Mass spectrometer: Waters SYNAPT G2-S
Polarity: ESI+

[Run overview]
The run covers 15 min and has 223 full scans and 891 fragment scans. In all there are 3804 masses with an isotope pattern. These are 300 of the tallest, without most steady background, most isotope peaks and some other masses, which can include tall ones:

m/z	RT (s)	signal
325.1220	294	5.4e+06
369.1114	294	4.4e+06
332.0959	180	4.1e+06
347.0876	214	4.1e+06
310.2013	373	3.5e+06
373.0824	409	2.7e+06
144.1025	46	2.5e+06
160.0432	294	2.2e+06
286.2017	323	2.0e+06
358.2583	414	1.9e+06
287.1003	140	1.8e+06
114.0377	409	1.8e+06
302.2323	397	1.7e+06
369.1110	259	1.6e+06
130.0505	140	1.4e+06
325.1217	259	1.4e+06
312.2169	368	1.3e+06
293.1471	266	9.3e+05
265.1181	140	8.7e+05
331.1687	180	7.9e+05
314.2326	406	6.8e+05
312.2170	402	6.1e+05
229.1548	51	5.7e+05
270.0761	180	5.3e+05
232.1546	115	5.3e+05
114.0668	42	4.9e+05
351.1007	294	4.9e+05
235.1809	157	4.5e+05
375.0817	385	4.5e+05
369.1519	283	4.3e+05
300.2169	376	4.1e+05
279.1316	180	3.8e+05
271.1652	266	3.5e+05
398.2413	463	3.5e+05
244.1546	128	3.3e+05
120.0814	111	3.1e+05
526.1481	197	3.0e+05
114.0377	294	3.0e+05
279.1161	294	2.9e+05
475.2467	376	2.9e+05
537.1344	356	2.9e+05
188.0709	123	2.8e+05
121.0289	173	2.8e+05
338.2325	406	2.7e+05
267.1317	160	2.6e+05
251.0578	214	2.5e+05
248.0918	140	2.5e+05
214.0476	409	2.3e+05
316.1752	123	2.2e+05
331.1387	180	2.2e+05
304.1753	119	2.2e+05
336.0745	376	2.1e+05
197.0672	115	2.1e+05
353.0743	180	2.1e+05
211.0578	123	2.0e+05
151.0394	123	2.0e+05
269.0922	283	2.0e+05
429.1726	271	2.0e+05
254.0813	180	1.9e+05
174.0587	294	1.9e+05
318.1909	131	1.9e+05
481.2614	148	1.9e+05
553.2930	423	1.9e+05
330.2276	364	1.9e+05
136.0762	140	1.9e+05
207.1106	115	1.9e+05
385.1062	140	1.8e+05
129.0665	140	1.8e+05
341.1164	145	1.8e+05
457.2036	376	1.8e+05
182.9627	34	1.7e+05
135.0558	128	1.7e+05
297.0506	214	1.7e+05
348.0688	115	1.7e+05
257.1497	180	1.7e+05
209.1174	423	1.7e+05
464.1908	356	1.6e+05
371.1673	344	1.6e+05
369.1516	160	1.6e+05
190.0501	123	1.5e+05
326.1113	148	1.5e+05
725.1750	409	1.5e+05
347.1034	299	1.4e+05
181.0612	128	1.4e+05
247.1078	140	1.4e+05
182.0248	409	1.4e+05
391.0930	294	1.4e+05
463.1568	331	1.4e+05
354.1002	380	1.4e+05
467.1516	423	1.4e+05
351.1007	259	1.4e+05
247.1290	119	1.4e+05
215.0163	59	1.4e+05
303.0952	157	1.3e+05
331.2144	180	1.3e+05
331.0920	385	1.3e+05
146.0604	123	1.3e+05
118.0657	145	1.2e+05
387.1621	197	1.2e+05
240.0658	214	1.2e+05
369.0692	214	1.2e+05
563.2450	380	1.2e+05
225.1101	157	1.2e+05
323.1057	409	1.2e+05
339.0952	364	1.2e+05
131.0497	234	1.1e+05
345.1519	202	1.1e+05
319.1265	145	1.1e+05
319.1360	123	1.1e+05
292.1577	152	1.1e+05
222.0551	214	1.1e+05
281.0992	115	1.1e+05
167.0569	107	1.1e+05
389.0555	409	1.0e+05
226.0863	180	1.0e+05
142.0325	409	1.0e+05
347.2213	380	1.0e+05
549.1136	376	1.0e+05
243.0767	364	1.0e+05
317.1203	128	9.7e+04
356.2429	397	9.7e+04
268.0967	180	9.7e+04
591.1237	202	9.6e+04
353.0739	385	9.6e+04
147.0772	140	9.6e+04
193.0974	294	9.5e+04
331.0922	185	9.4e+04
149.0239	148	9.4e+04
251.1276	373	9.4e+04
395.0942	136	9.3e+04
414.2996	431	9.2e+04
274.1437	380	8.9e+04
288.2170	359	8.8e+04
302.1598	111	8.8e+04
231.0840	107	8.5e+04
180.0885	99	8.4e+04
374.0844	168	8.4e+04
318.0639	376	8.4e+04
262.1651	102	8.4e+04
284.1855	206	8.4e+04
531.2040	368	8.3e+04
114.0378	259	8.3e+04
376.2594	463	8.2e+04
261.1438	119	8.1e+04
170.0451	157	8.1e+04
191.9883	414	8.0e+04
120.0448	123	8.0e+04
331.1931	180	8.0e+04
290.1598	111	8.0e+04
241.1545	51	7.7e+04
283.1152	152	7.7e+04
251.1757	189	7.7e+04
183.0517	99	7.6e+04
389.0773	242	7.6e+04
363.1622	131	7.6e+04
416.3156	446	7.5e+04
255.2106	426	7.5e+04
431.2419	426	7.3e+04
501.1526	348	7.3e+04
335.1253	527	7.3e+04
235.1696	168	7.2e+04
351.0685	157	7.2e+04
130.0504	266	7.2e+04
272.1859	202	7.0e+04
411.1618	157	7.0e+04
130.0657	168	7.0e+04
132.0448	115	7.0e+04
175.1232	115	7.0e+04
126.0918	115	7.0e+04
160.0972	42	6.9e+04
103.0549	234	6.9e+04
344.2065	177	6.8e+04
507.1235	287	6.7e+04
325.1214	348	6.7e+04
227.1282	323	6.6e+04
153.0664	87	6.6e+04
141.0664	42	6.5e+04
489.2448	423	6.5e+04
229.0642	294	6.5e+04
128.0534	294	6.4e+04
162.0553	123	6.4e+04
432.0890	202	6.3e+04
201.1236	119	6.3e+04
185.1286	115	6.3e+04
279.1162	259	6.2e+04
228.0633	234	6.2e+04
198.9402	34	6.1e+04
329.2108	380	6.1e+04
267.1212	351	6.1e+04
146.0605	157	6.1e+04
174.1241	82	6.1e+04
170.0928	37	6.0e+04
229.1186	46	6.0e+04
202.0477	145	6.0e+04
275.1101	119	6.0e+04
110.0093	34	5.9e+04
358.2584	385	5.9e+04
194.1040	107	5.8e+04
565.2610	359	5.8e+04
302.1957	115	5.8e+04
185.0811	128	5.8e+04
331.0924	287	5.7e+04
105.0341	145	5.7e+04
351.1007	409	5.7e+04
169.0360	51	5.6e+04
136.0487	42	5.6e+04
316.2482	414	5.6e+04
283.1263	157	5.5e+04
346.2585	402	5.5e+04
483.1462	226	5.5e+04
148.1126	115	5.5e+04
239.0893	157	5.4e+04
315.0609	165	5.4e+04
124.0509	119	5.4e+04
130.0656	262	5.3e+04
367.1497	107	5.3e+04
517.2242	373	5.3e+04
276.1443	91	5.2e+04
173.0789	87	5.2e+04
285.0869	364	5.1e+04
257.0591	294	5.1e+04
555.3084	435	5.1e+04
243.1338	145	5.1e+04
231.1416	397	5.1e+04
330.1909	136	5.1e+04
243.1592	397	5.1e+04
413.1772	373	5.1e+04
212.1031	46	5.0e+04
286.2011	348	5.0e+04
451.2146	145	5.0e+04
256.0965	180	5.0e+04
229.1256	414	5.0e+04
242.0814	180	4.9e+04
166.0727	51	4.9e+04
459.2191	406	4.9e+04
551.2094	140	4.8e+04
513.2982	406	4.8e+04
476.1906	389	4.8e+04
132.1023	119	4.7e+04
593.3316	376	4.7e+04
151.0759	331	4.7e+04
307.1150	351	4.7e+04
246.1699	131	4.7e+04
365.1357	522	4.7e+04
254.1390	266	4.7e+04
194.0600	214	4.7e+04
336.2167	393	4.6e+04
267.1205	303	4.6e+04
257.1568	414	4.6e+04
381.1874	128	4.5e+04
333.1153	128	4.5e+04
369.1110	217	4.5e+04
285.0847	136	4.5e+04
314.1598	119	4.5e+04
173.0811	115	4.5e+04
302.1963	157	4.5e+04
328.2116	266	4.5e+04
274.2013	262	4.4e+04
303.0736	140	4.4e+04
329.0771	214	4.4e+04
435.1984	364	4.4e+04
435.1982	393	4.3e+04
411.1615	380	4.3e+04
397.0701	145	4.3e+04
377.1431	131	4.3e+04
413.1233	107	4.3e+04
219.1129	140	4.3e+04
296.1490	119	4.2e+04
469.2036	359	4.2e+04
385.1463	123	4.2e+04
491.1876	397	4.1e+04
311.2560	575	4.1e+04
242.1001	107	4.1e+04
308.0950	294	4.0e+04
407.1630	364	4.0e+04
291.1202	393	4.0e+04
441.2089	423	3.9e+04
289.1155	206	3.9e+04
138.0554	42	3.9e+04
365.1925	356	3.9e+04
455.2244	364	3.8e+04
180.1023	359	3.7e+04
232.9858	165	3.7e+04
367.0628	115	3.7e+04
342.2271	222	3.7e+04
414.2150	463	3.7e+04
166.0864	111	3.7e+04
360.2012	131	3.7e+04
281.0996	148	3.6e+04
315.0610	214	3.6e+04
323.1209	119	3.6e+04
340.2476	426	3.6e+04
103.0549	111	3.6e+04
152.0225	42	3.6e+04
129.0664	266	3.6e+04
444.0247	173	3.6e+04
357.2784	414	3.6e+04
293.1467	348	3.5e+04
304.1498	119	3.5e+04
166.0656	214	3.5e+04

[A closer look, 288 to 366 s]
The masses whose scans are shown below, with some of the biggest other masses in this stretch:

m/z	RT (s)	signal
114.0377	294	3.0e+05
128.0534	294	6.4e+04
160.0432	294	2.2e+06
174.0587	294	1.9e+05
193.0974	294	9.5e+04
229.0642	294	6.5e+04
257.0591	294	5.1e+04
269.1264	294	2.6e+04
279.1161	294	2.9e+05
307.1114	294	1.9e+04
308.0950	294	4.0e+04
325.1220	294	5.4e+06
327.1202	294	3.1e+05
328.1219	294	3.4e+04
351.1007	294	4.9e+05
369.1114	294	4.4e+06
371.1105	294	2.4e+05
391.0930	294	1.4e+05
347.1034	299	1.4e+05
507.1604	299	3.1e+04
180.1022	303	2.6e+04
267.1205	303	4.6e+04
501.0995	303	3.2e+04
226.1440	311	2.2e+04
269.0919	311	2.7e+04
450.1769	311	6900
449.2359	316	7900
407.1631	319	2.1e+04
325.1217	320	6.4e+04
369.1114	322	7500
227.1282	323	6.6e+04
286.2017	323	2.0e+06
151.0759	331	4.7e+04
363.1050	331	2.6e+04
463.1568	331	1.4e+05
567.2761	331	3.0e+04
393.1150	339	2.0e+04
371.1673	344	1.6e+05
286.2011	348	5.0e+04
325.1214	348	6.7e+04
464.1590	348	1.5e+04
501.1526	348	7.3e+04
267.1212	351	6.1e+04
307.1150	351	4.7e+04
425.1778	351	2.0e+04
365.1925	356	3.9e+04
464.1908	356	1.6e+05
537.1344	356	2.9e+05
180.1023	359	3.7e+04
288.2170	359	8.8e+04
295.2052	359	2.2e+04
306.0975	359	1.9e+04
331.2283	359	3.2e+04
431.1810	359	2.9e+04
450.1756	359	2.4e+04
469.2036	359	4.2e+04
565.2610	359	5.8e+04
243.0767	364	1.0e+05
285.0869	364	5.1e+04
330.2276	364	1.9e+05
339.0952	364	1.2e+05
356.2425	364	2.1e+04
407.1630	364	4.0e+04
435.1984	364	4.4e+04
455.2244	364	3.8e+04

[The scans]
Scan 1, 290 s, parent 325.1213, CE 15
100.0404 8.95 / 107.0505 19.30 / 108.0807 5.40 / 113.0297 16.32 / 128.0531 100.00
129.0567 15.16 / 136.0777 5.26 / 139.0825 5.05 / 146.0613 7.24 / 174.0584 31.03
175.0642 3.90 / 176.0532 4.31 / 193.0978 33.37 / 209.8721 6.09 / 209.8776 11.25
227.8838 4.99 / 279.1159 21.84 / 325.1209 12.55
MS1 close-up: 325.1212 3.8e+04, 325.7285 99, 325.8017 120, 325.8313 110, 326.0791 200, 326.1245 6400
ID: Likely CC1(C)SC(CNC(=O)COc2ccccc2)NC1C(=O)O (C15H20N2O4S, [M+H]+). (p = 0.72).
Structure candidates for C15H20N2O4S [M+H]+, most likely first: 0.72 CC1(C)SC(CNC(=O)COc2ccccc2)NC1C(=O)O; 0.28 not listed
Peak assignments: 100.0404 C4H6NO2+; 107.0505 C7H7O+; 108.0807 C7H10N+; 128.0531 C6H10NS+; 146.0613 C9H8NO+; 174.0584 C7H12NO2S+; 176.0532 C10H10NS+; 193.0978 C10H13N2O2+; 279.1159 C14H19N2O2S+ loss of CH2O2; 325.1209 precursor

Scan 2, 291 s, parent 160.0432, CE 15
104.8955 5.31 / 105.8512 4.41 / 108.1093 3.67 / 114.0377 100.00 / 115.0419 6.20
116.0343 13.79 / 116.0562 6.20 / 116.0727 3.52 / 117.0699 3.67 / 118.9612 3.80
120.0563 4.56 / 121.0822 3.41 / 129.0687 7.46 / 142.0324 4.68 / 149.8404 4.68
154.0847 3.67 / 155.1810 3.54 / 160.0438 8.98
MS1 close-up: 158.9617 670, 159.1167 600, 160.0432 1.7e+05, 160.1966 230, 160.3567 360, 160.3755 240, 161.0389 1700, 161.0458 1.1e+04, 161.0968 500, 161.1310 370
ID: Ion formula probably C6H10NO2S+. (p = 0.60).
Peak assignments: 114.0377 C5H8NS+ loss of CH2O2; 142.0324 C6H8NOS+ loss of H2O; 160.0438 precursor

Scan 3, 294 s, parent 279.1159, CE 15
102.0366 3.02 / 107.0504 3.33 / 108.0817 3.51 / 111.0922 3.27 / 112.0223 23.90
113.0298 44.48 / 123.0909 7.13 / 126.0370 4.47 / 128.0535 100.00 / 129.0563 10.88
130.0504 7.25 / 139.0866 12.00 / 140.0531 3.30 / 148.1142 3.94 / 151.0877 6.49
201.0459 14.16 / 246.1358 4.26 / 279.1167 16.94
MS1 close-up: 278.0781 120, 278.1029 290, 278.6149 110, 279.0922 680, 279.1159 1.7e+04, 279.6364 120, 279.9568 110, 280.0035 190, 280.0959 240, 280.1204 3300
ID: Comes out with scan 1, whose fragments include this mass, so it may be a piece formed before the scan. Going by this scan only: Candidate ion formulas, none certain: C14H19N2O2S+, score 0.74. Top candidate: [M+H]+ of C14H18N2O2S. Assuming C14H19N2O2S+: fragments: 151.0877 C8H11N2O+, 139.0866 C7H11N2O+, 128.0535 C6H10NS+, 126.0370 C6H8NS+, 123.0909 C7H11N2+, 112.0223 C5H6NS+. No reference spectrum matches.

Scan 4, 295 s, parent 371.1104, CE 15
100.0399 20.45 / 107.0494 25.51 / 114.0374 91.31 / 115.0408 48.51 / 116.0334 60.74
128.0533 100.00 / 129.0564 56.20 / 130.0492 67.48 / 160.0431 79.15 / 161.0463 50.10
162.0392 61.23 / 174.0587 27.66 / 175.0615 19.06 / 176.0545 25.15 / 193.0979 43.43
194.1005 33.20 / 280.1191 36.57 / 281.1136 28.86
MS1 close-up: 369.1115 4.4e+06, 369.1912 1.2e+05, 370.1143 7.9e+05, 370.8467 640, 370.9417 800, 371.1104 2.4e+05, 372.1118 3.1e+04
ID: By mass alone: 116.0334 C4H6NO3+, 100.0399 C4H6NO2+. No formula scored well. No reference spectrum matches.

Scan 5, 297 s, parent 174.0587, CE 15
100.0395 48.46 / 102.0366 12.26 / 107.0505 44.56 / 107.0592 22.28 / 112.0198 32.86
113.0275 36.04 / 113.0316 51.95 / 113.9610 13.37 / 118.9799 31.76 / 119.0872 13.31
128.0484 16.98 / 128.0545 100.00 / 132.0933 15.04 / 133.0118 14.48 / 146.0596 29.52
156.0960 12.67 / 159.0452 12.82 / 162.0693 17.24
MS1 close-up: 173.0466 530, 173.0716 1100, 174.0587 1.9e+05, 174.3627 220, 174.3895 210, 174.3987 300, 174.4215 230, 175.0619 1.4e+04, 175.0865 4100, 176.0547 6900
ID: Appears at about the same time as scan 1, which has this ion among its fragments, so it may be a piece formed before the scan. From this scan alone: Mass differences fit CH2O2 to 128.0545. By mass alone: 100.0395 C4H6NO2+. No formula scored well. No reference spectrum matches.

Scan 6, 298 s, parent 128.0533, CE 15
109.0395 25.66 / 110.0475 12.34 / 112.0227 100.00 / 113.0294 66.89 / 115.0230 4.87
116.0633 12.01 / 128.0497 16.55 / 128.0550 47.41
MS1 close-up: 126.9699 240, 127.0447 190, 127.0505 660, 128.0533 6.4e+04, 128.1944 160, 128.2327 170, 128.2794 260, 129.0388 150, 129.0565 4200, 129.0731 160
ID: Appears at about the same time as scan 1, which has this ion among its fragments, so it may be a piece broken off in the ion source. Without that clue: C6H10NS+; most likely C6H9NS as [M+H]+. No structure assigned. (p = 0.74).
Structure candidates for C6H9NS [M+H]+, most likely first: 0.44 2-ethyl-4-methylthiazole, CCc1nc(C)cs1; 0.12 4-ethyl-5-methylthiazole, CCc1ncsc1C; 0.07 5-Ethyl-4-methylthiazole, CCc1scnc1C; 0.37 not listed
Peak assignments: 112.0227 C5H6NS+ loss of CH4

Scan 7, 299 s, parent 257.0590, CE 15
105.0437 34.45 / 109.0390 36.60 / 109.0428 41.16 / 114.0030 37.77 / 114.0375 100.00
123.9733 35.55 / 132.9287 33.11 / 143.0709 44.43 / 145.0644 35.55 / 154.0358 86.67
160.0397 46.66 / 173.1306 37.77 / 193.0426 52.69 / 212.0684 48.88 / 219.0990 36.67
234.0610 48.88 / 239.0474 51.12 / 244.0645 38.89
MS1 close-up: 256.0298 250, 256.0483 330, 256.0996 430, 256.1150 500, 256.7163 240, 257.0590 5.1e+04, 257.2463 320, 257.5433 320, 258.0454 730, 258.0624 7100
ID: Mass differences fit H2O to 239.0474, CH2O2 + H2O to 193.0426. No formula scored well. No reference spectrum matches.

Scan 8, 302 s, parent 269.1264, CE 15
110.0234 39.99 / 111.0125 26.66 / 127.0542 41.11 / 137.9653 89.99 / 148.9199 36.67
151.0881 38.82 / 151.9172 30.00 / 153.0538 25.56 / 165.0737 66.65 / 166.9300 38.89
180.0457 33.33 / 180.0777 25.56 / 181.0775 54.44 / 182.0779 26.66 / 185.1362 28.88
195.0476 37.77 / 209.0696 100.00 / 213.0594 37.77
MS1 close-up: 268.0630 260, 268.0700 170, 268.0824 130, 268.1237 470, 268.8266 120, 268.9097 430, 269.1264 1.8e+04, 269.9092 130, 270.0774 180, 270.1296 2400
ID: By mass alone: 127.0542 C10H7+. No formula scored well. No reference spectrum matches.

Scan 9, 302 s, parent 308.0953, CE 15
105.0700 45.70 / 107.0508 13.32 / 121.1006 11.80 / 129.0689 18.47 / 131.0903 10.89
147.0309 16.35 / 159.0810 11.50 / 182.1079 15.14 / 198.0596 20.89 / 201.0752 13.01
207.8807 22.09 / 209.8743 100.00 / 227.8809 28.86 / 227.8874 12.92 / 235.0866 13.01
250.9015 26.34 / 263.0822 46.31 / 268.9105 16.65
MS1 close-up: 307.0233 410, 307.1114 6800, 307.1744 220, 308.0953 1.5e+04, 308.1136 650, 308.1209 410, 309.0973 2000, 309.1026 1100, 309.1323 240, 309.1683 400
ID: The ion is C15H18NO4S+. Another ion of the same compound would help confirm this. Much of the strong signal is not assigned to this ion.

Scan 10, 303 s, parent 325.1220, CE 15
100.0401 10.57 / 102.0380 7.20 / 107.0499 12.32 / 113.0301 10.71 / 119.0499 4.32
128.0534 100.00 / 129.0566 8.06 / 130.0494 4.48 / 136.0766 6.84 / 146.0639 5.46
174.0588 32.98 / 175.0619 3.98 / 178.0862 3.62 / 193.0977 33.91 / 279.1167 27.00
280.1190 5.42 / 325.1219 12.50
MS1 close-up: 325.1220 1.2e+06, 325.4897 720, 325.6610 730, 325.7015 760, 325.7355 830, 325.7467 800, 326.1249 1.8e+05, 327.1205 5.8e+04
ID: Likely CC1(C)SC(CNC(=O)COc2ccccc2)NC1C(=O)O (C15H20N2O4S, [M+H]+). (p = 0.74).
Structure candidates for C15H20N2O4S [M+H]+, most likely first: 0.74 CC1(C)SC(CNC(=O)COc2ccccc2)NC1C(=O)O; 0.26 not listed
Peak assignments: 100.0401 C4H6NO2+; 102.0380 C4H8NS+; 107.0499 C7H7O+; 119.0499 C8H7O+; 128.0534 C6H10NS+; 130.0494 C5H8NO3+; 136.0766 C8H10NO+; 146.0639 C6H12NOS+; 174.0588 C7H12NO2S+; 193.0977 C10H13N2O2+; 279.1167 C14H19N2O2S+ loss of CH2O2; 325.1219 precursor

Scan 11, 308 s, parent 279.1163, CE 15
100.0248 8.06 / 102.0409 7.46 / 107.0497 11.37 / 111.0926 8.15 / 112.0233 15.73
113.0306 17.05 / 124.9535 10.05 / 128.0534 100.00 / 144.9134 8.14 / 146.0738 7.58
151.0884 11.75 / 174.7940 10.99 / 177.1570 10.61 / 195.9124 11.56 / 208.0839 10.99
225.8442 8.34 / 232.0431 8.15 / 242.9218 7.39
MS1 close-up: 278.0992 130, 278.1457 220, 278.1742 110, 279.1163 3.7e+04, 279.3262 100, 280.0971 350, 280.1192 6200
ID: This mass peaks at the same time as that of scan 1, whose fragments include this mass, so it may be a piece formed before the scan. Going by this scan only: By mass alone: 111.0926 C6H11N2+. No formula scored well. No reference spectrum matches.

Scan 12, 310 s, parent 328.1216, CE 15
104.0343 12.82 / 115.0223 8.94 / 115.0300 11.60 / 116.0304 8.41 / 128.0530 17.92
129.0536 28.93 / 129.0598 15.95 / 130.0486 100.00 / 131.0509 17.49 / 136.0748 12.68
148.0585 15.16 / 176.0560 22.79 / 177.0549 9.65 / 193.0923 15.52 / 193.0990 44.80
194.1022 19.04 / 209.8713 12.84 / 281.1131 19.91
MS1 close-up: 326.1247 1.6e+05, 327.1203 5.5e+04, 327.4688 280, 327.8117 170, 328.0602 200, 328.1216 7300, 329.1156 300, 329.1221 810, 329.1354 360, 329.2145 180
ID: Mass differences fit C6H12O6 to 148.0585. By mass alone: 104.0343 C3H6NO3+. No formula scored well. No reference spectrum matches.

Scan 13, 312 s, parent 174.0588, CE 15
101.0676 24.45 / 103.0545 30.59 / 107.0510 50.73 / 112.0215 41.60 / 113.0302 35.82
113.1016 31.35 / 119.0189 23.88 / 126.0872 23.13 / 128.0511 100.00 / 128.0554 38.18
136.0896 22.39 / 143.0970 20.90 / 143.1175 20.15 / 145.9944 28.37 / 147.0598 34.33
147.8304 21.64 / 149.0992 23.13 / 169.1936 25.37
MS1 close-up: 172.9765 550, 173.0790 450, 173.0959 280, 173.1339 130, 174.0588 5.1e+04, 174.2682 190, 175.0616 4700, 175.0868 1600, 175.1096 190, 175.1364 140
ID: This mass peaks at the same time as that of scan 1, which has this ion among its fragments, so it may be a piece formed before the scan. From this scan alone: No formula scored well. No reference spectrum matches.

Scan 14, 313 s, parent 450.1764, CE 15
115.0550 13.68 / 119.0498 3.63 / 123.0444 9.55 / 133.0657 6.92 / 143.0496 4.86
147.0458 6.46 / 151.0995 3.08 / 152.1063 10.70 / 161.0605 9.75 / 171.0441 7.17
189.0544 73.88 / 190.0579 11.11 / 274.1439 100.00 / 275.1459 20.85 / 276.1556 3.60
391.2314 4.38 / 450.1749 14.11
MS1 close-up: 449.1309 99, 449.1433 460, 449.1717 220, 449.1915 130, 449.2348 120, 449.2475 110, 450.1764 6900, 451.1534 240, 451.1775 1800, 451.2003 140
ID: C22H28NO9+; most likely C22H27NO9 as [M+H]+. No structure assigned. (p = 0.98).
Structure candidates for C22H27NO9 [M+H]+, most likely first: 0.17 O=C(O)C1OC(Oc2cc(C=CC=CC(=O)N3CCCCC3)ccc2O)C(O)C(O)C1O; 0.06 O=C(O)C1OC(Oc2ccc(C=CC=CC(=O)N3CCCCC3)cc2O)C(O)C(O)C1O (in silico); 0.77 not listed
Peak assignments: 115.0550 C9H7+; 123.0444 C7H7O2+; 133.0657 C9H9O+; 143.0496 C10H7O+; 152.1063 C9H14NO+; 161.0605 C10H9O2+; 171.0441 C11H7O2+; 189.0544 C11H9O3+; 274.1439 C16H20NO3+; 450.1749 precursor

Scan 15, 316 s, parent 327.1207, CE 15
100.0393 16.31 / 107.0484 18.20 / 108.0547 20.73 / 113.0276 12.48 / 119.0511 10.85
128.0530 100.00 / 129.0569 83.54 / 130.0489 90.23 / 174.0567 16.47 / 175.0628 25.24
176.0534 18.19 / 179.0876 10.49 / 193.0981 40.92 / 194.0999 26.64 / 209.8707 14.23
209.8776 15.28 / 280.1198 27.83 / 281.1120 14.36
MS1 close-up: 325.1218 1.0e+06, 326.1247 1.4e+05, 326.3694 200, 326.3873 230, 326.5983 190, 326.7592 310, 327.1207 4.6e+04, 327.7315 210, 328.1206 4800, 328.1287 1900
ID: By mass alone: 100.0393 C4H6NO2+. No formula scored well. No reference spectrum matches.

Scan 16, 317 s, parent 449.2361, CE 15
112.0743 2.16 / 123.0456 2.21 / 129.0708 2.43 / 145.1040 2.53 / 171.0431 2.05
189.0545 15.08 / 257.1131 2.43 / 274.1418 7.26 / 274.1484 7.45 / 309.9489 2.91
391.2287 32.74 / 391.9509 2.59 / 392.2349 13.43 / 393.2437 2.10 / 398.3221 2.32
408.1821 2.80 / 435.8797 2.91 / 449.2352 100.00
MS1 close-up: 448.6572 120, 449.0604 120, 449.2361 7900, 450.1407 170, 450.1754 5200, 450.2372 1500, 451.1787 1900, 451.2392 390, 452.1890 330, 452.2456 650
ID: By mass alone: 129.0708 C10H9+. No formula scored well. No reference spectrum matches.

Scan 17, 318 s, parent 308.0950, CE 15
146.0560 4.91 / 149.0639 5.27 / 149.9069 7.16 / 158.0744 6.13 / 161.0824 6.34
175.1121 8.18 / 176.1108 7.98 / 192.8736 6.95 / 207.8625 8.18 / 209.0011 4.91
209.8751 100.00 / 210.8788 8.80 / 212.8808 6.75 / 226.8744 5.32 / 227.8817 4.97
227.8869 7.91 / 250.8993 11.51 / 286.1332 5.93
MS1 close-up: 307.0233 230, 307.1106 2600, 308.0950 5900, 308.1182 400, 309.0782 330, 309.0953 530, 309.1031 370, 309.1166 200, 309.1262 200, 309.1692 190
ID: The ion is C15H18NO4S+. Another ion of the same compound would help confirm this. Much of the strong signal is not assigned to this ion.

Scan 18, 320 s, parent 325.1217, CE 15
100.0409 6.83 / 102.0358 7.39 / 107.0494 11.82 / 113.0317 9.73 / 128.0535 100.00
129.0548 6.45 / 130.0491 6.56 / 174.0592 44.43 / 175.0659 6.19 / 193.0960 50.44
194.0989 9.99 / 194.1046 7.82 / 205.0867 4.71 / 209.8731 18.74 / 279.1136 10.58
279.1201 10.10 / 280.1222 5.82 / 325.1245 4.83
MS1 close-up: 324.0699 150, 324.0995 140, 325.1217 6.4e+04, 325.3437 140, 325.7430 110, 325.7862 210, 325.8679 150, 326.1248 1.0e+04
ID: Likely CC1(C)SC(CNC(=O)COc2ccccc2)NC1C(=O)O (C15H20N2O4S, [M+H]+). (p = 0.72).
Structure candidates for C15H20N2O4S [M+H]+, most likely first: 0.72 CC1(C)SC(CNC(=O)COc2ccccc2)NC1C(=O)O; 0.28 not listed
Peak assignments: 107.0494 C7H7O+; 128.0535 C6H10NS+; 130.0491 C5H8NO3+; 174.0592 C7H12NO2S+; 193.0960 C10H13N2O2+; 205.0867 C12H13O3+; 325.1245 precursor

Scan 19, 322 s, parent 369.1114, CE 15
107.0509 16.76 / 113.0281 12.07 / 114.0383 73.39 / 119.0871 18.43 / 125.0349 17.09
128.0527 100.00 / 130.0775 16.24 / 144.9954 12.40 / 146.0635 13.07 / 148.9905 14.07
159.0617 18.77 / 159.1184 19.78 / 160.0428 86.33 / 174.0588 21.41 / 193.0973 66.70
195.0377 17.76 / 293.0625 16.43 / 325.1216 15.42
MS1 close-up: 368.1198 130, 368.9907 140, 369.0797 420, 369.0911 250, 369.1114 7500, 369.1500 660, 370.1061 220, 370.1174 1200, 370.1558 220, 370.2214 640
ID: C16H21N2O6S+; most likely C16H20N2O6S as [M+H]+. No structure assigned. (p = 0.75).
Structure candidates for C16H20N2O6S [M+H]+, most likely first: 0.44 Penicilloic V Acid, CC1(C)SC(C(NC(=O)COc2ccccc2)C(=O)O)NC1C(=O)O; 0.09 CC1(C)SC(C(NC(=O)C(O)c2ccccc2)C(=O)O)NC1C(=O)O; 0.47 not listed
Peak assignments: 114.0383 C5H8NS+; 125.0349 C5H5N2O2+; 128.0527 C6H10NS+; 144.9954 C5H5O3S+; 146.0635 C6H12NOS+; 148.9905 C4H5O4S+; 160.0428 C6H10NO2S+; 174.0588 C7H12NO2S+; 193.0973 C10H13N2O2+; 325.1216 C15H21N2O4S+ loss of CO2

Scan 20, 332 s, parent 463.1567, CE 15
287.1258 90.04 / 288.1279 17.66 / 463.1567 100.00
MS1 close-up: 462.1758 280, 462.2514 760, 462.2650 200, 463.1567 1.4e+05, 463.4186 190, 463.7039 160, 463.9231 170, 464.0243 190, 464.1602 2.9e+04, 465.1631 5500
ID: C21H28NaO10+; most likely C21H28O10 as [M+Na]+. No structure assigned. (p = 0.97).
Structure candidates for C21H28O10 [M+Na]+, most likely first: 0.44 gamma-CEHC glucuronide, Cc1c(OC2OC(C(=O)O)C(O)C(O)C2O)cc2c(c1C)OC(C)(CCC(=O)O)CC2; 0.56 not listed
Peak assignments: 287.1258 C15H20NaO4+; 463.1567 precursor

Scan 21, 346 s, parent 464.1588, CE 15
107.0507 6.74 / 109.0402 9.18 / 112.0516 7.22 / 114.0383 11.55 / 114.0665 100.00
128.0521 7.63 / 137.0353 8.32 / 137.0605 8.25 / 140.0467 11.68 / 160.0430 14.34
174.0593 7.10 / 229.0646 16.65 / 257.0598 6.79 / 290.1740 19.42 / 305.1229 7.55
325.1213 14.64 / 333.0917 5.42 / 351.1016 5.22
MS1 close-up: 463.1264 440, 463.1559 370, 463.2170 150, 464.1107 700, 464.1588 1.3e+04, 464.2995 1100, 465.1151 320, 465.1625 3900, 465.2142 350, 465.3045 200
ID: No formula scored well. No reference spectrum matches.

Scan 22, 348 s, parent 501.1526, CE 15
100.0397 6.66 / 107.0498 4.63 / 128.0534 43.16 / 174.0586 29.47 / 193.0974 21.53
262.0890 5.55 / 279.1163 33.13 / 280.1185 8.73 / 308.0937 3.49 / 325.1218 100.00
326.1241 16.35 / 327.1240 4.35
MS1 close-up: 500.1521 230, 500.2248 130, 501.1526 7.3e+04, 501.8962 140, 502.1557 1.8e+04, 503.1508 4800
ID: Mass differences fit C6H8O6 to 325.1218. By mass alone: 100.0397 C4H6NO2+. Candidate ion formulas, none certain: C21H29N2O10S+, score 0.13. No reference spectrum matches.

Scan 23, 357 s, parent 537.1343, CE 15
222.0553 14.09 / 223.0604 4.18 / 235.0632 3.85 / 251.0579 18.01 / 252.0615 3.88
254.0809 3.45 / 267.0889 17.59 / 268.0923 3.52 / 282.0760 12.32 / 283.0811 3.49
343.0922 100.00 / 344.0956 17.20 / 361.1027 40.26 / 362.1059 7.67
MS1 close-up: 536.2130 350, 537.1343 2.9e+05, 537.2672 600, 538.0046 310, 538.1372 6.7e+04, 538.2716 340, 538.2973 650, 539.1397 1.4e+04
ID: C23H25N2O13+; most likely C23H24N2O13 as [M+H]+. No structure assigned. (p = 0.94). Class: Organooxygen compounds.
Structure candidates for C23H24N2O13 [M+H]+, most likely first: 0.11 COC(=O)c1c(C)nc(COC2OC(C(=O)O)C(O)C(O)C2O)c(C(=O)OC)c1-c1ccccc1[N+](=O)[O-] (in silico); 0.89 not listed
Peak assignments: 222.0553 C14H8NO2+; 282.0760 C16H12NO4+; 343.0922 C17H15N2O6+; 361.1027 C17H17N2O7+

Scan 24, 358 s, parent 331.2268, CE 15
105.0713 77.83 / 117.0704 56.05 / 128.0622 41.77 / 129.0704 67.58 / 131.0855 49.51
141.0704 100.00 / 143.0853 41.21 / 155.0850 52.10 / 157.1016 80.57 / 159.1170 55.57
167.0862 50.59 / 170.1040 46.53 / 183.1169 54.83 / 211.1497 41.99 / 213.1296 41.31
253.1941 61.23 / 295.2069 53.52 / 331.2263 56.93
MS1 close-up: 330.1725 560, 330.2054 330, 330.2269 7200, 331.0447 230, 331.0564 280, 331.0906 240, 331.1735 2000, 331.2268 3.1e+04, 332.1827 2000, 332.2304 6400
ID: The ion is C21H31O3+. (p = 0.99).
Peak assignments: 105.0713 C8H9+; 117.0704 C9H9+; 129.0704 C10H9+; 131.0855 C10H11+; 141.0704 C11H9+; 143.0853 C11H11+; 155.0850 C12H11+; 157.1016 C12H13+; 159.1170 C12H15+; 167.0862 C13H11+; 183.1169 C14H15+; 211.1497 C16H19+; 253.1941 C19H25+ loss of C2H6O3; 295.2069 C21H27O+ loss of 2 H2O; 331.2263 precursor

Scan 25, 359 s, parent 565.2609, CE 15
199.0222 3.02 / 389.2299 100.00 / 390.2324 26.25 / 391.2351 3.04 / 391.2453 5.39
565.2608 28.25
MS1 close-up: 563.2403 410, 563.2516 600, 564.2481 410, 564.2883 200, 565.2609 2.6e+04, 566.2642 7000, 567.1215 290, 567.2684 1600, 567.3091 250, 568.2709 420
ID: C27H42NaO11+; most likely C27H42O11 as [M+Na]+. No structure assigned. (p = 0.99). Class: Steroids and steroid derivatives.
Structure candidates for C27H42O11 [M+Na]+, most likely first: 0.21 Cortolone-3-glucuronide, CC12CC(OC3OC(C(=O)O)C(O)C(O)C3O)CCC1CCC1C2C(=O)CC2(C)C1CCC2(O)C(O)CO; 0.11 CC12CCC(O)CC1CCC1C2C(O)CC2(C)C1CCC2(O)C(=O)COC1OC(C(=O)O)C(O)C(O)C1O; 0.08 CC12CCC(OC3OC(C(=O)O)C(O)C(O)C3O)CC1CCC1C2C(O)CC2(C)C1CCC2(O)C(=O)CO; 0.05 CC12CC(=O)C(OC3OC(C(=O)O)C(O)C(O)C3O)CC1CCC1C2C(O)CC2(C)C1CCC2(O)CCO; 0.55 not listed
Peak assignments: 389.2299 C21H34NaO5+; 565.2608 precursor

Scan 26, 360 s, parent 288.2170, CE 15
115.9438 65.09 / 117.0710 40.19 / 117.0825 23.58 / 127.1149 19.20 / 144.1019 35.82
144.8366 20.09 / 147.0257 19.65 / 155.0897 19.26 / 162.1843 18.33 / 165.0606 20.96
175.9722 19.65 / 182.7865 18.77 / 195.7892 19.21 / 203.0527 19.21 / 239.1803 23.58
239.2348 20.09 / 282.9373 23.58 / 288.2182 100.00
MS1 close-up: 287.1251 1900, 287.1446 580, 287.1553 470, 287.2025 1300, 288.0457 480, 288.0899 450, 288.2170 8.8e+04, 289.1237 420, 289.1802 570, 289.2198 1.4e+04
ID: Ion formula probably C15H30NO4+. This scan alone may not settle the call. Much of the strong signal is not assigned to this ion.

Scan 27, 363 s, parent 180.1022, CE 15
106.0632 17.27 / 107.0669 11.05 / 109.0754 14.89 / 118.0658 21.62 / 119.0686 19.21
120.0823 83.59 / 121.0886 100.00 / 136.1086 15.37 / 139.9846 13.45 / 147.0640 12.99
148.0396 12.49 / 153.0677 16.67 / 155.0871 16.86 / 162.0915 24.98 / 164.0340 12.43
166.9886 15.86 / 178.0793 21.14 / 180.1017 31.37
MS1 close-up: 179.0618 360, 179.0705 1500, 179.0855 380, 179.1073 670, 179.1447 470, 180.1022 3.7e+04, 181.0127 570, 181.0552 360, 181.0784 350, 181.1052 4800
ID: C10H14NO2+; most likely C10H13NO2 as [M+H]+. No structure assigned. (p = 0.73).
Peak assignments: 118.0658 C8H8N+ loss of C2H6O2; 120.0823 C8H10N+ loss of C2H4O2; 162.0915 C10H12NO+ loss of H2O; 180.1017 precursor

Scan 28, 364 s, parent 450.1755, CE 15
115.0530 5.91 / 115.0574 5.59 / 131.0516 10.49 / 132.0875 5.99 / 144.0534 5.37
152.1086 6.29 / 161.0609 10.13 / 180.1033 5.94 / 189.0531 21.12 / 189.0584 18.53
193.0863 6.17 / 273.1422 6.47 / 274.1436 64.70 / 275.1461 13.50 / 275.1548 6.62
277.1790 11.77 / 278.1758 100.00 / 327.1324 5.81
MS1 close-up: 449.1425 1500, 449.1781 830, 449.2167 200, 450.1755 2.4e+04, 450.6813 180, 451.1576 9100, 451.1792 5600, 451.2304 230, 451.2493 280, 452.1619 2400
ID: The ion is C22H28NO9+. This scan alone may not settle the call. (p = 0.90).
Peak assignments: 115.0530 C9H7+; 161.0609 C10H9O2+; 180.1033 C10H14NO2+; 189.0531 C11H9O3+; 193.0863 C11H13O3+; 274.1436 C16H20NO3+; 277.1790 C17H25O3+; 278.1758 C16H24NO3+

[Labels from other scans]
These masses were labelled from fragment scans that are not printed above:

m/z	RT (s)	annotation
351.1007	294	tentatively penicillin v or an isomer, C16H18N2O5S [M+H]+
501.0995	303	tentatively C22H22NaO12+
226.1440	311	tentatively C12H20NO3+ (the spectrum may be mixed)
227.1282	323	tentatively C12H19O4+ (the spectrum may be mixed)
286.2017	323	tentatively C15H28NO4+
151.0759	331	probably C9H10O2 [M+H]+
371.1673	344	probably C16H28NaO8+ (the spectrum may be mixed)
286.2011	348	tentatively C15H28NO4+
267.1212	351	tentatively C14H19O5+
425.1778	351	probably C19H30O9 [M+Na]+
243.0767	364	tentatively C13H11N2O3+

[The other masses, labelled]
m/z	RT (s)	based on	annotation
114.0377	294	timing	probably an in-source fragment of the molecule that gives 160.0432 (tentatively C6H10NO2S+)
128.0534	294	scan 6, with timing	C6H10NS+, probably an in-source fragment of the molecule that gives 325.1220 (likely CC1(C)SC(CNC(=O)COc2ccccc2)NC1C(=O)O)
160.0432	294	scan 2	tentatively C6H10NO2S+
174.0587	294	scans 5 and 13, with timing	probably an in-source fragment of the molecule that gives 325.1220 (likely CC1(C)SC(CNC(=O)COc2ccccc2)NC1C(=O)O)
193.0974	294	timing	probably an in-source fragment of the molecule that gives 325.1220 (likely CC1(C)SC(CNC(=O)COc2ccccc2)NC1C(=O)O)
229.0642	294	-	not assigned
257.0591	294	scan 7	not assigned
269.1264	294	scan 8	not assigned
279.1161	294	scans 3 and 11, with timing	probably an in-source fragment of the molecule that gives 325.1220 (likely CC1(C)SC(CNC(=O)COc2ccccc2)NC1C(=O)O)
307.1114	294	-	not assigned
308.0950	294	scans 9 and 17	probably C15H18NO4S+ (the spectrum may be mixed)
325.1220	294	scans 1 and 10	likely CC1(C)SC(CNC(=O)COc2ccccc2)NC1C(=O)O, C15H20N2O4S [M+H]+
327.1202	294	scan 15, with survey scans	probably an isotope peak of 325.1220
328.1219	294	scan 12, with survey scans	probably an isotope peak of 325.1220
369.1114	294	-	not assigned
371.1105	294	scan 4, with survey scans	probably an isotope peak of 369.1114
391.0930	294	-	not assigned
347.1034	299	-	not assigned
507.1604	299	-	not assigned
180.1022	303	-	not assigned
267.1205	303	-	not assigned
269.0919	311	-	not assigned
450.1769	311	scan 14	probably C22H27NO9 [M+H]+
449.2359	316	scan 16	not assigned
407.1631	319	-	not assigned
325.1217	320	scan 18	likely CC1(C)SC(CNC(=O)COc2ccccc2)NC1C(=O)O, C15H20N2O4S [M+H]+
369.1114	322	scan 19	probably C16H20N2O6S [M+H]+
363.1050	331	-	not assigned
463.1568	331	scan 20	probably C21H28O10 [M+Na]+
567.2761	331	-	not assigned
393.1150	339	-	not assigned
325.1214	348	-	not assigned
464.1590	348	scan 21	not assigned
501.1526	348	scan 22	not assigned
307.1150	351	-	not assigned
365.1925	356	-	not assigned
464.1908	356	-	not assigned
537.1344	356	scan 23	probably C23H24N2O13 [M+H]+
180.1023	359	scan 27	probably C10H13NO2 [M+H]+
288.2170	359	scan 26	tentatively C15H30NO4+ (the spectrum may be mixed)
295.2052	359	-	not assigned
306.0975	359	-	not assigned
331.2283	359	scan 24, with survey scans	probably an isotope peak of 330.2276, and not the ion that its scan alone suggests
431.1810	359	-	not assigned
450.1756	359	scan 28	probably C22H28NO9+
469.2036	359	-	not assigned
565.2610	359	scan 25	probably C27H42O11 [M+Na]+
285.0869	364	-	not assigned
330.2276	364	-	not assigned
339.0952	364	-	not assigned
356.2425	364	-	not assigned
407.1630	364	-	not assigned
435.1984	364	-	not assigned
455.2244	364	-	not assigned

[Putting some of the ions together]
- At 294 s, 5 masses probably come from one molecule, likely CC1(C)SC(CNC(=O)COc2ccccc2)NC1C(=O)O (C15H20N2O4S): 325.1220 [M+H]+, 128.0534 fragment, 174.0587 fragment, 193.0974 fragment and 279.1161 fragment.